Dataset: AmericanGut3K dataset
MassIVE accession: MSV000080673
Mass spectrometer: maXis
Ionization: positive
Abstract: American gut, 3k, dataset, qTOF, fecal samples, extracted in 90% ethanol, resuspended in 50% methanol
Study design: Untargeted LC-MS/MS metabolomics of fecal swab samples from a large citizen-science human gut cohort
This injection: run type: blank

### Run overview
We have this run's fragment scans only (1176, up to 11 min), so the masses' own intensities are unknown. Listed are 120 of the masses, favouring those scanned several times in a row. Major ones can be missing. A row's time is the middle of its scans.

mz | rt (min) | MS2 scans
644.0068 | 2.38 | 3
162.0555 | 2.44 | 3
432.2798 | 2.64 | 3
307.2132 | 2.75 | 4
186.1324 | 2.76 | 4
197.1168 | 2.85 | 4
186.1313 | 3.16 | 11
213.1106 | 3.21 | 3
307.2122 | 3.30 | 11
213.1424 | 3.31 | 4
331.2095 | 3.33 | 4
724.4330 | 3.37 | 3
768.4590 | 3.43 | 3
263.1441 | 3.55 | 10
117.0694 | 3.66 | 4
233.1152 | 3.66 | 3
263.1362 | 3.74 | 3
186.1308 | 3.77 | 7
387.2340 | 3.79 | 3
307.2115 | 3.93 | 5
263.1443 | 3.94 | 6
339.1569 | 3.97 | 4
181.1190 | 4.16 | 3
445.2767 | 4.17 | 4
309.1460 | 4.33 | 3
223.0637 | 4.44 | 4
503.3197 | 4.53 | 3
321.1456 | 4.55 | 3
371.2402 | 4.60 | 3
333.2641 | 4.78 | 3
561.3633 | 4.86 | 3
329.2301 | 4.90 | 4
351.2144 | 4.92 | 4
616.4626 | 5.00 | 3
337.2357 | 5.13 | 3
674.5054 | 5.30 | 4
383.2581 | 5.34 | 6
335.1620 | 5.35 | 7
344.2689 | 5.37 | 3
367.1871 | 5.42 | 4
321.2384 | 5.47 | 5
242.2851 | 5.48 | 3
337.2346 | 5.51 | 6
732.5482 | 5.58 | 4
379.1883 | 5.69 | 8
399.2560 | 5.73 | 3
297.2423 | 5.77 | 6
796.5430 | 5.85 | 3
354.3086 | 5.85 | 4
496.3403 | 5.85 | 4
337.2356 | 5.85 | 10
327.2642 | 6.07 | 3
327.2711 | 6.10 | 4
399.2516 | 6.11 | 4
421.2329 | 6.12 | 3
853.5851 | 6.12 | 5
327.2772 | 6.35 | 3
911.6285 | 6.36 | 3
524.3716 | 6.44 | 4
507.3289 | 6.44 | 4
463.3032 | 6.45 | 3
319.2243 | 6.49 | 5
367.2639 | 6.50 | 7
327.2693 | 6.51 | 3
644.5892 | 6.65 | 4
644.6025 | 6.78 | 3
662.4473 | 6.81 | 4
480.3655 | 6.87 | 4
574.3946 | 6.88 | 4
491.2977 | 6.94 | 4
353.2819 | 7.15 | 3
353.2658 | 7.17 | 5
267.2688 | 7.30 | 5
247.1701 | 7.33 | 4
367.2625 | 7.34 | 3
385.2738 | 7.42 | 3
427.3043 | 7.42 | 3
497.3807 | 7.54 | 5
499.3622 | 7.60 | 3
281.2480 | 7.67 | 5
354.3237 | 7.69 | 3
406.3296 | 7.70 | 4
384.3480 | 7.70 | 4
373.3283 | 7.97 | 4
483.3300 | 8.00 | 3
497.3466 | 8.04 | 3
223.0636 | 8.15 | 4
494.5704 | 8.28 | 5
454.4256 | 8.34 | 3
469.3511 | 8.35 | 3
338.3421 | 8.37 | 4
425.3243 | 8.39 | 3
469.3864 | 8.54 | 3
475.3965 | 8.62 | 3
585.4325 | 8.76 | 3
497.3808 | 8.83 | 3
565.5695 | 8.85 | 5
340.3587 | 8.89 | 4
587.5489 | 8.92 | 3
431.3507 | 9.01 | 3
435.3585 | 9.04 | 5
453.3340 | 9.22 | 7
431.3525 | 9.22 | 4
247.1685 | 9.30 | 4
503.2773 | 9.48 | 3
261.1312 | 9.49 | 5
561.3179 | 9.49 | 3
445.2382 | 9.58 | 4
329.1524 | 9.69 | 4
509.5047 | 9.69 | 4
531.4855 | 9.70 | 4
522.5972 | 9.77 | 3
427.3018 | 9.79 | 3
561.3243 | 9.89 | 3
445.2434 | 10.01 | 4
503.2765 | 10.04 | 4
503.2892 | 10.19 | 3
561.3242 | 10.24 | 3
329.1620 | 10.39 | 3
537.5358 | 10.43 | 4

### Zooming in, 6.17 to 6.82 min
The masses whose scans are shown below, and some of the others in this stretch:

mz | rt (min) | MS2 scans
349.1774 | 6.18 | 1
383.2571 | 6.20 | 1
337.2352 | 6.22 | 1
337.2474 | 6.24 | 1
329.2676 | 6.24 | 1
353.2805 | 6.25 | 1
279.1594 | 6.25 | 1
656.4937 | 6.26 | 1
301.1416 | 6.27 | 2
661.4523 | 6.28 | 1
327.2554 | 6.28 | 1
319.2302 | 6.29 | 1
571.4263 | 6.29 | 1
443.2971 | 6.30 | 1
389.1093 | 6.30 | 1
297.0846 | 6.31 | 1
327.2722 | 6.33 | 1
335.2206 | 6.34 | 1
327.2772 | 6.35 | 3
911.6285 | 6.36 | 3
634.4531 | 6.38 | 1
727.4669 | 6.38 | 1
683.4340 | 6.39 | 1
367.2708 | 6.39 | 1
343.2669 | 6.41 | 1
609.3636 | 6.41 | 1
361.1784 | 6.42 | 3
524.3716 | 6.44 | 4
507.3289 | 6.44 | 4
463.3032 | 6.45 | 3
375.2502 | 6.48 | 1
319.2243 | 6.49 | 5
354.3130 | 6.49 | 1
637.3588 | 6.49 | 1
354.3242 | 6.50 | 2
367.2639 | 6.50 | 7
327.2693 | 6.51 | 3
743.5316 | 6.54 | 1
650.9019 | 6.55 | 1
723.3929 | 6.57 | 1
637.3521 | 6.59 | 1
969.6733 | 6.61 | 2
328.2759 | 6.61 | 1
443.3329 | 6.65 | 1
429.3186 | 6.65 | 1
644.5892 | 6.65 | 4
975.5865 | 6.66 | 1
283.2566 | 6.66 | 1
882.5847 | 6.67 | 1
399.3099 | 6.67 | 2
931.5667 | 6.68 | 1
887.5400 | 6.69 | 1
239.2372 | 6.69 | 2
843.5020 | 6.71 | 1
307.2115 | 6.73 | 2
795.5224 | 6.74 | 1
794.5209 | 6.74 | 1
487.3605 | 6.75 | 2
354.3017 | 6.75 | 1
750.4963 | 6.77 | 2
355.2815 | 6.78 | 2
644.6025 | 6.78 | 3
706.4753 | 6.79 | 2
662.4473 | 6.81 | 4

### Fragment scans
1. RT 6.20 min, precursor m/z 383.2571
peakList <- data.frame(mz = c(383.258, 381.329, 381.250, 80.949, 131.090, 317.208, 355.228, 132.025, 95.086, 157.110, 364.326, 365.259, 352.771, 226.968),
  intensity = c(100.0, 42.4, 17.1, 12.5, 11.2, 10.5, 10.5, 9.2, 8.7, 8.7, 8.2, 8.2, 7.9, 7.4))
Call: Small ions: 95.086 C7H11+.

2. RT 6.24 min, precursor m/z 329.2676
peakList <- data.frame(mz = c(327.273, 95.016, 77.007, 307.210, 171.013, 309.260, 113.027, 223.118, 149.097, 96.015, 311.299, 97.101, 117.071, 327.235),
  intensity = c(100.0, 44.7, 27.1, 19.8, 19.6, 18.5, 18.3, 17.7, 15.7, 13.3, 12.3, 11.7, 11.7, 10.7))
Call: Precursor loses HF to 309.260. Small ions: 117.071 C9H9+, 97.101 C7H13+.

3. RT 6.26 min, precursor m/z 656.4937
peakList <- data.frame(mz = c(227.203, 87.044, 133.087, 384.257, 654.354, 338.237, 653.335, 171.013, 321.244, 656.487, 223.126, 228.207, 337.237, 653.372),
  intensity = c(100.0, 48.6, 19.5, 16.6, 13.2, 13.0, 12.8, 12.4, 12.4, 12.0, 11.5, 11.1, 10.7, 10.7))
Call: Small ions: 133.087 C6H13O3+, 87.044 C4H7O2+.

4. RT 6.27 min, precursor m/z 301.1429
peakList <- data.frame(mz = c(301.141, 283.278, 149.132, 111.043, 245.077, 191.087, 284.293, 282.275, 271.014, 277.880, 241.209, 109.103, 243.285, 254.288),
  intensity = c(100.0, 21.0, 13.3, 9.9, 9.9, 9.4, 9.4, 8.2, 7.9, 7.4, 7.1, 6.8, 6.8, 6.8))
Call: Ion formula probably C16H22NaO4+. A better scan would help confirm this.

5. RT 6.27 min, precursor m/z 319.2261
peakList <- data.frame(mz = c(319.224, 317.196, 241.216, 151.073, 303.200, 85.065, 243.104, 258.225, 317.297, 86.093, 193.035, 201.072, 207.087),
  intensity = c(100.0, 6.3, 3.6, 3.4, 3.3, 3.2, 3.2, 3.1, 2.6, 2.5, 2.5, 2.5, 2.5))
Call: Ion formula C20H31O3+; adduct and structure open. A better scan would help confirm this.

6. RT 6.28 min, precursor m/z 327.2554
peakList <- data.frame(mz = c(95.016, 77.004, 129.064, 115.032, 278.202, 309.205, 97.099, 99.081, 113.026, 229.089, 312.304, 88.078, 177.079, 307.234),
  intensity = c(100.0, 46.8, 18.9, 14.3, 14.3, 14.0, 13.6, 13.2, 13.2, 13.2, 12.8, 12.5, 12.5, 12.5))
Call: Not annotated.

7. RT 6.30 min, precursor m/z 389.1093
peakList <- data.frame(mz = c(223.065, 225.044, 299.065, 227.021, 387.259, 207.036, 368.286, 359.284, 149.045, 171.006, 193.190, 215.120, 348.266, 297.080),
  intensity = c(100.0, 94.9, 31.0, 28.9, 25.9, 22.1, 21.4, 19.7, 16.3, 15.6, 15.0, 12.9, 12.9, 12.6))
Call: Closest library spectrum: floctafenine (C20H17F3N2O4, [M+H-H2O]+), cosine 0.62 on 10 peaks; too weak to name it.

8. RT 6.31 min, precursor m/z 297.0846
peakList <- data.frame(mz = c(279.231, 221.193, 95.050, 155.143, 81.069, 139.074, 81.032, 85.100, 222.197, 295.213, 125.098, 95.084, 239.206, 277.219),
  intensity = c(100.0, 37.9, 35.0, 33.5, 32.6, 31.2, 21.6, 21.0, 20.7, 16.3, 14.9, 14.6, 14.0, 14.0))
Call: Small ions: 95.050 C6H7O+, 81.069 C6H9+.

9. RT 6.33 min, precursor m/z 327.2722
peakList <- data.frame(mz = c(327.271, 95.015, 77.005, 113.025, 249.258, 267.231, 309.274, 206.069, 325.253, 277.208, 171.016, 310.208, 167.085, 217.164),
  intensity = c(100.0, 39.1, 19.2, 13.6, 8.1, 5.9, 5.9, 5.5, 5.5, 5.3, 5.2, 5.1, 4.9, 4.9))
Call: Unassigned.

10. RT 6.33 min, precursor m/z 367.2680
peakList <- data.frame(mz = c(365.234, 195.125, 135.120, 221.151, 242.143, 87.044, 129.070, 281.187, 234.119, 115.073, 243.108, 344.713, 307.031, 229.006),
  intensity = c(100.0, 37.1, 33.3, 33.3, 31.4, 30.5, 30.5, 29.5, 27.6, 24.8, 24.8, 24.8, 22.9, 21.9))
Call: Small ions: 129.070 C10H9+, 87.044 C4H7O2+.

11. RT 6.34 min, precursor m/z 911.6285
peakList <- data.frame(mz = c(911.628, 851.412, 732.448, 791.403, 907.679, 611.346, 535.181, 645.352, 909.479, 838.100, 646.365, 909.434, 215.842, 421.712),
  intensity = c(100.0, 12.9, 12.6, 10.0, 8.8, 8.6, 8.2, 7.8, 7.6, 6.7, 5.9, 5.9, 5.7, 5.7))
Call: Ion formula probably C45H92NaO16+. This ion alone may not settle the call.

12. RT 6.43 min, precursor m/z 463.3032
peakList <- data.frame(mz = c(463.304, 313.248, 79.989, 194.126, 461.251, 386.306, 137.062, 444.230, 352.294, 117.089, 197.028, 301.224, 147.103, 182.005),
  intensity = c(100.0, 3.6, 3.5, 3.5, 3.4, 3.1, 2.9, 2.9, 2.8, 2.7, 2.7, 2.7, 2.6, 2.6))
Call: Ion formula C25H44NaO6+; adduct and structure open. This ion alone may not settle the call.

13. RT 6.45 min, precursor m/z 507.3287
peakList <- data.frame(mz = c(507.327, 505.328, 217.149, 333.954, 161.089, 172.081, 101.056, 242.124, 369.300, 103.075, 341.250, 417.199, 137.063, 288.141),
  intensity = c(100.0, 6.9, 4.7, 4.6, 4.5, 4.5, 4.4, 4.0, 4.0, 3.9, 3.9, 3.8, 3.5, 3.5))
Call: Ion formula C27H48NaO7+; adduct and structure open. A better scan would help confirm this.

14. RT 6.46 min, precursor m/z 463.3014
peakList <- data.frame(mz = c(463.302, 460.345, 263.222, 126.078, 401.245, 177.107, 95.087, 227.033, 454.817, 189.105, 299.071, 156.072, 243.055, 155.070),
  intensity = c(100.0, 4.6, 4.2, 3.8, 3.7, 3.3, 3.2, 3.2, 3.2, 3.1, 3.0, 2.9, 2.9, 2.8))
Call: Ion formula probably C25H44NaO6+. This ion alone may not settle the call.

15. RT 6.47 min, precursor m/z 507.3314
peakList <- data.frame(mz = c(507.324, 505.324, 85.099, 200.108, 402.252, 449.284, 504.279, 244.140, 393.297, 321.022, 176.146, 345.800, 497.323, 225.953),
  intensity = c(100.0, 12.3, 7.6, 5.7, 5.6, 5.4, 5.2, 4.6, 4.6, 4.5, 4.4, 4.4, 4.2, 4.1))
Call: Ion formula probably C27H48NaO7+. A better scan would help confirm this.

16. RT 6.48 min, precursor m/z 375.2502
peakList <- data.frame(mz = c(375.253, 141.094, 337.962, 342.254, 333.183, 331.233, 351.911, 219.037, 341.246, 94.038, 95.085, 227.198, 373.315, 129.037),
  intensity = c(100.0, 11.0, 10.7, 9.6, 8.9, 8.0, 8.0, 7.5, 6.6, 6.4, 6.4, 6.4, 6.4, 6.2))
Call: Ion formula probably C21H36NaO4+. A better scan would help confirm this.

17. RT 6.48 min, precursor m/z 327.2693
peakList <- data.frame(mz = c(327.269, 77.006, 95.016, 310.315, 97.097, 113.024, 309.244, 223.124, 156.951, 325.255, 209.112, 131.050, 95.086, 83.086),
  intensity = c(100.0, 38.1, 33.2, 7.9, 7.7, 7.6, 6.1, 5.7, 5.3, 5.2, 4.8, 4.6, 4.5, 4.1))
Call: Small ions: 95.086 C7H11+, 83.086 C6H11+.

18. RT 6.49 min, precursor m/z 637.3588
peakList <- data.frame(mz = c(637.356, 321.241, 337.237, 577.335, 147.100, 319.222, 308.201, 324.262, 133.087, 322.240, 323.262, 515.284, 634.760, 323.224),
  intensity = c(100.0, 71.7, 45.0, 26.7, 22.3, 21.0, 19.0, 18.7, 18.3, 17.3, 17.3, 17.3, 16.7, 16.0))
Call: Precursor loses C2H4O2 to 577.335.

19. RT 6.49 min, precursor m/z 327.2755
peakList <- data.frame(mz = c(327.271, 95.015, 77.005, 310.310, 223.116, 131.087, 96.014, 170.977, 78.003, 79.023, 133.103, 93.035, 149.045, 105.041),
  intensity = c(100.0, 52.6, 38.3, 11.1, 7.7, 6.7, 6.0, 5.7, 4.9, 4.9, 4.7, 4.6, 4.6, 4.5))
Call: Unknown.

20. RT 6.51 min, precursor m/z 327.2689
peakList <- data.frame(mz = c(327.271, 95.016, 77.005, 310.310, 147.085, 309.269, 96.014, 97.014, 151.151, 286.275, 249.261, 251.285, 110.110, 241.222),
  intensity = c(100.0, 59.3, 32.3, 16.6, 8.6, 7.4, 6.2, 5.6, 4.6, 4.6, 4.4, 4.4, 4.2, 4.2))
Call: Unknown.

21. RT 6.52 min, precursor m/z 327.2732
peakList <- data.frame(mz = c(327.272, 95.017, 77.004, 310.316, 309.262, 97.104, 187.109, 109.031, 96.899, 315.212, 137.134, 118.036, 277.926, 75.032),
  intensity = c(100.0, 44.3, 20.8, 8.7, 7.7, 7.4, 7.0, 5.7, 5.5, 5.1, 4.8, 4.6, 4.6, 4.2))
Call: Precursor loses H2O to 309.262.

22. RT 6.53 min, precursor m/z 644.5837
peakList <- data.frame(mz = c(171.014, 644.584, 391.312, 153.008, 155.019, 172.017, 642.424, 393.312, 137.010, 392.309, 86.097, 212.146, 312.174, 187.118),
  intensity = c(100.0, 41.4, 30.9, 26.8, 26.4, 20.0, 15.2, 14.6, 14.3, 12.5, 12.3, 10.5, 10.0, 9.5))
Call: No confident match or formula.

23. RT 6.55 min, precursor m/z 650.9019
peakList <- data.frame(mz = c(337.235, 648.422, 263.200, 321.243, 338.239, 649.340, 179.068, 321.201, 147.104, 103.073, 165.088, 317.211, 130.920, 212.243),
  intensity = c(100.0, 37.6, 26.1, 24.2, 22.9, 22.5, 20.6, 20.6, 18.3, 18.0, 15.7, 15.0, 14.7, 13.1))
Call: No confident match or formula.

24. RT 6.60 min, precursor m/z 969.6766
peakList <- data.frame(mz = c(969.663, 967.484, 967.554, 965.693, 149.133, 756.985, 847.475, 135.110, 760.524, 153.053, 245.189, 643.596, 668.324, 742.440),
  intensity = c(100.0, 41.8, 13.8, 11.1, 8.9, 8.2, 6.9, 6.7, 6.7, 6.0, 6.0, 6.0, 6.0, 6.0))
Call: Small ions: 149.133 C11H17+.

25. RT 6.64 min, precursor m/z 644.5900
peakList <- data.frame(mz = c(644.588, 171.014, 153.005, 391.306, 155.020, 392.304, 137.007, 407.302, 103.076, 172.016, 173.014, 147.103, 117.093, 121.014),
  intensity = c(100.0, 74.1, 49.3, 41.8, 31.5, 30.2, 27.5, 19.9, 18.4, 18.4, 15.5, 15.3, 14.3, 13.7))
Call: Small ions: 103.076 C5H11O2+.

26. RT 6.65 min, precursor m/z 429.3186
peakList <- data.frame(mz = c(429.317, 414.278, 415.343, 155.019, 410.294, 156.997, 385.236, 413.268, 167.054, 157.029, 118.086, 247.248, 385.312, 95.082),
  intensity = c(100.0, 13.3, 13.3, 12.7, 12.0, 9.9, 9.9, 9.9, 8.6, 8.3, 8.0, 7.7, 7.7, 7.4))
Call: Ion formula probably C24H45O6+. A better scan would help confirm this.

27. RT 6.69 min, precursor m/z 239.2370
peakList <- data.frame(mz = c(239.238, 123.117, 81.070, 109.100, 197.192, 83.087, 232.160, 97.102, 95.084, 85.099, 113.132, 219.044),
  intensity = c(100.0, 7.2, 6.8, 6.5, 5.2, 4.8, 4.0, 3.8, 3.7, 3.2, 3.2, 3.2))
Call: Ion formula probably C16H31O+. May be an in-source fragment.

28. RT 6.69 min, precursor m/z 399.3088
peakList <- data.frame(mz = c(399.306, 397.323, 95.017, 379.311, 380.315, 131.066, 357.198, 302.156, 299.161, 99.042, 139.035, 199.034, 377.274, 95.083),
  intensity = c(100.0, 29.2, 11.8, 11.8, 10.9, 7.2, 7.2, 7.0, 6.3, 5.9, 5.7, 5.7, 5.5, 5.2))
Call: Ion formula probably C21H44NaO5+. This ion alone may not settle the call.

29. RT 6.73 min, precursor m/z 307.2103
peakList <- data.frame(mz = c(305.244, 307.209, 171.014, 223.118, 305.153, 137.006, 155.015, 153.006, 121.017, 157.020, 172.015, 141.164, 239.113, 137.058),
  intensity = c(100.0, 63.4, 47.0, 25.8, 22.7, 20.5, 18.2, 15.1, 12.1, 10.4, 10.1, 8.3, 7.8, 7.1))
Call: Small ions: 141.164 C10H21+.

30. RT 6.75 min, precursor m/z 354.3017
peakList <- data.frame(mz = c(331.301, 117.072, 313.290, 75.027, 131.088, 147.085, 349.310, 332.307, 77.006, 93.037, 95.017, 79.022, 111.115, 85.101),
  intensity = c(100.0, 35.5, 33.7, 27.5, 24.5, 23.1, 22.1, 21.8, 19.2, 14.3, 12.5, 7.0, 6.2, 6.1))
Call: Ion formula probably C21H40NO3+. A better scan would help confirm this. Much of the strong signal is not assigned to this ion.

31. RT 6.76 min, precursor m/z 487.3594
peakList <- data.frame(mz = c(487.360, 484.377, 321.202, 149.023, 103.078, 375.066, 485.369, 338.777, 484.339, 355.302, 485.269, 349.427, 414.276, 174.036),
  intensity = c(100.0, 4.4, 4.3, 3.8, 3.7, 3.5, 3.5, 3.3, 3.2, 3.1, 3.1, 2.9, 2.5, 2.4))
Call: Ion formula probably C25H52NaO7+. This ion alone may not settle the call.

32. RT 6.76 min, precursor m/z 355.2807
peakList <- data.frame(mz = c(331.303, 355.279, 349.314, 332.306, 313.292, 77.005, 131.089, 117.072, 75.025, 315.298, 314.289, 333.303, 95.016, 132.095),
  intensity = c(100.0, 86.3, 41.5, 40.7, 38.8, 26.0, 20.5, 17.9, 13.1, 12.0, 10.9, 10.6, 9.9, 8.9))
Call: Ion formula probably C19H40NaO4+. This ion alone may not settle the call. Much of the strong signal is not assigned to this ion.

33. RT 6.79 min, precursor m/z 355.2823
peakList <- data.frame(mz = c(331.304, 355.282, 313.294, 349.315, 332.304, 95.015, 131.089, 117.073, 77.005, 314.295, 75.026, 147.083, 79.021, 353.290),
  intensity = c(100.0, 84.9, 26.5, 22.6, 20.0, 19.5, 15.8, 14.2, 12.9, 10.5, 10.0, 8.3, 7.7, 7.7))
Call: Ion formula probably C21H39O4+. A better scan would help confirm this. Much of the strong signal is not assigned to this ion.

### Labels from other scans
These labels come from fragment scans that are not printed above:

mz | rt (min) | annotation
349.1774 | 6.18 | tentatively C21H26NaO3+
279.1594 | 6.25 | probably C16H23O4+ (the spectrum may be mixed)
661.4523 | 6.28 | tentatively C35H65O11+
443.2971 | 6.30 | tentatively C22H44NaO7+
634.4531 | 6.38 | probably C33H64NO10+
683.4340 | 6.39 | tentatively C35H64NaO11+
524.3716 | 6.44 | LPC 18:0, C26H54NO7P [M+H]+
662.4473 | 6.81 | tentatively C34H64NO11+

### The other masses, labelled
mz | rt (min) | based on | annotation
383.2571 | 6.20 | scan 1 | not assigned
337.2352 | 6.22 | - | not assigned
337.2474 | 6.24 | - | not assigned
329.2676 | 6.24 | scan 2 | not assigned
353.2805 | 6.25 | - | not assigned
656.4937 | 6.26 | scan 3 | not assigned
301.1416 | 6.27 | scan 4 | tentatively C16H22NaO4+
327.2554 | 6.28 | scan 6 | not assigned
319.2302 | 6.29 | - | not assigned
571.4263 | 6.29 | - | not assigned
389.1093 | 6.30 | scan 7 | not assigned
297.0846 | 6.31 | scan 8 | not assigned
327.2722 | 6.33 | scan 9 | not assigned
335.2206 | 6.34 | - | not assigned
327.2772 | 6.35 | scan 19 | not assigned
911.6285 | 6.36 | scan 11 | tentatively C45H92NaO16+
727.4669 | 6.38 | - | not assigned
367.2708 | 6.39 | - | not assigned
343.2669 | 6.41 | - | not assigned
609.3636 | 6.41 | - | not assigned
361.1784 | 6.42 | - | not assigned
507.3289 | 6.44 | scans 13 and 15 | probably C27H48NaO7+
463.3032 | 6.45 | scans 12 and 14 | probably C25H44NaO6+
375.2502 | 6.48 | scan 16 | tentatively C21H36NaO4+
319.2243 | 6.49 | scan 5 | probably C20H31O3+
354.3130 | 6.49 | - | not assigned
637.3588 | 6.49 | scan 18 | not assigned
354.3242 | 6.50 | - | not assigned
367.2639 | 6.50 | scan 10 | not assigned
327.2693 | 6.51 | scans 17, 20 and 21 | not assigned
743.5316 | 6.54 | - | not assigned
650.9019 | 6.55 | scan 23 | not assigned
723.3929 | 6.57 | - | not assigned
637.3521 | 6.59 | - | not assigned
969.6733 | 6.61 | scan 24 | not assigned
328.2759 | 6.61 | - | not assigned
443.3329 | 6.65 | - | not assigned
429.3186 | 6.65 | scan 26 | tentatively C24H45O6+
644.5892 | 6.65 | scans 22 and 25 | not assigned
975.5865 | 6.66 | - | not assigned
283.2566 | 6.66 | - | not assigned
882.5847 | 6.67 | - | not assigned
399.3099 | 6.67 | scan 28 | tentatively C21H44NaO5+
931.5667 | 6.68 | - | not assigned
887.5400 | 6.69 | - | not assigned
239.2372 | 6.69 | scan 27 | tentatively C16H31O+
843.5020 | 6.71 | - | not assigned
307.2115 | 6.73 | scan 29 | not assigned
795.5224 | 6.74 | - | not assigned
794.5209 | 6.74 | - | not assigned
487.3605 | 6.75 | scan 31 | tentatively C25H52NaO7+
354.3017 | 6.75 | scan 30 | tentatively C21H40NO3+ (the spectrum may be mixed)
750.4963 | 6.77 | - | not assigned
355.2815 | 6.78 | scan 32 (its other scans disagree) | tentatively C19H40NaO4+ (the spectrum may be mixed)
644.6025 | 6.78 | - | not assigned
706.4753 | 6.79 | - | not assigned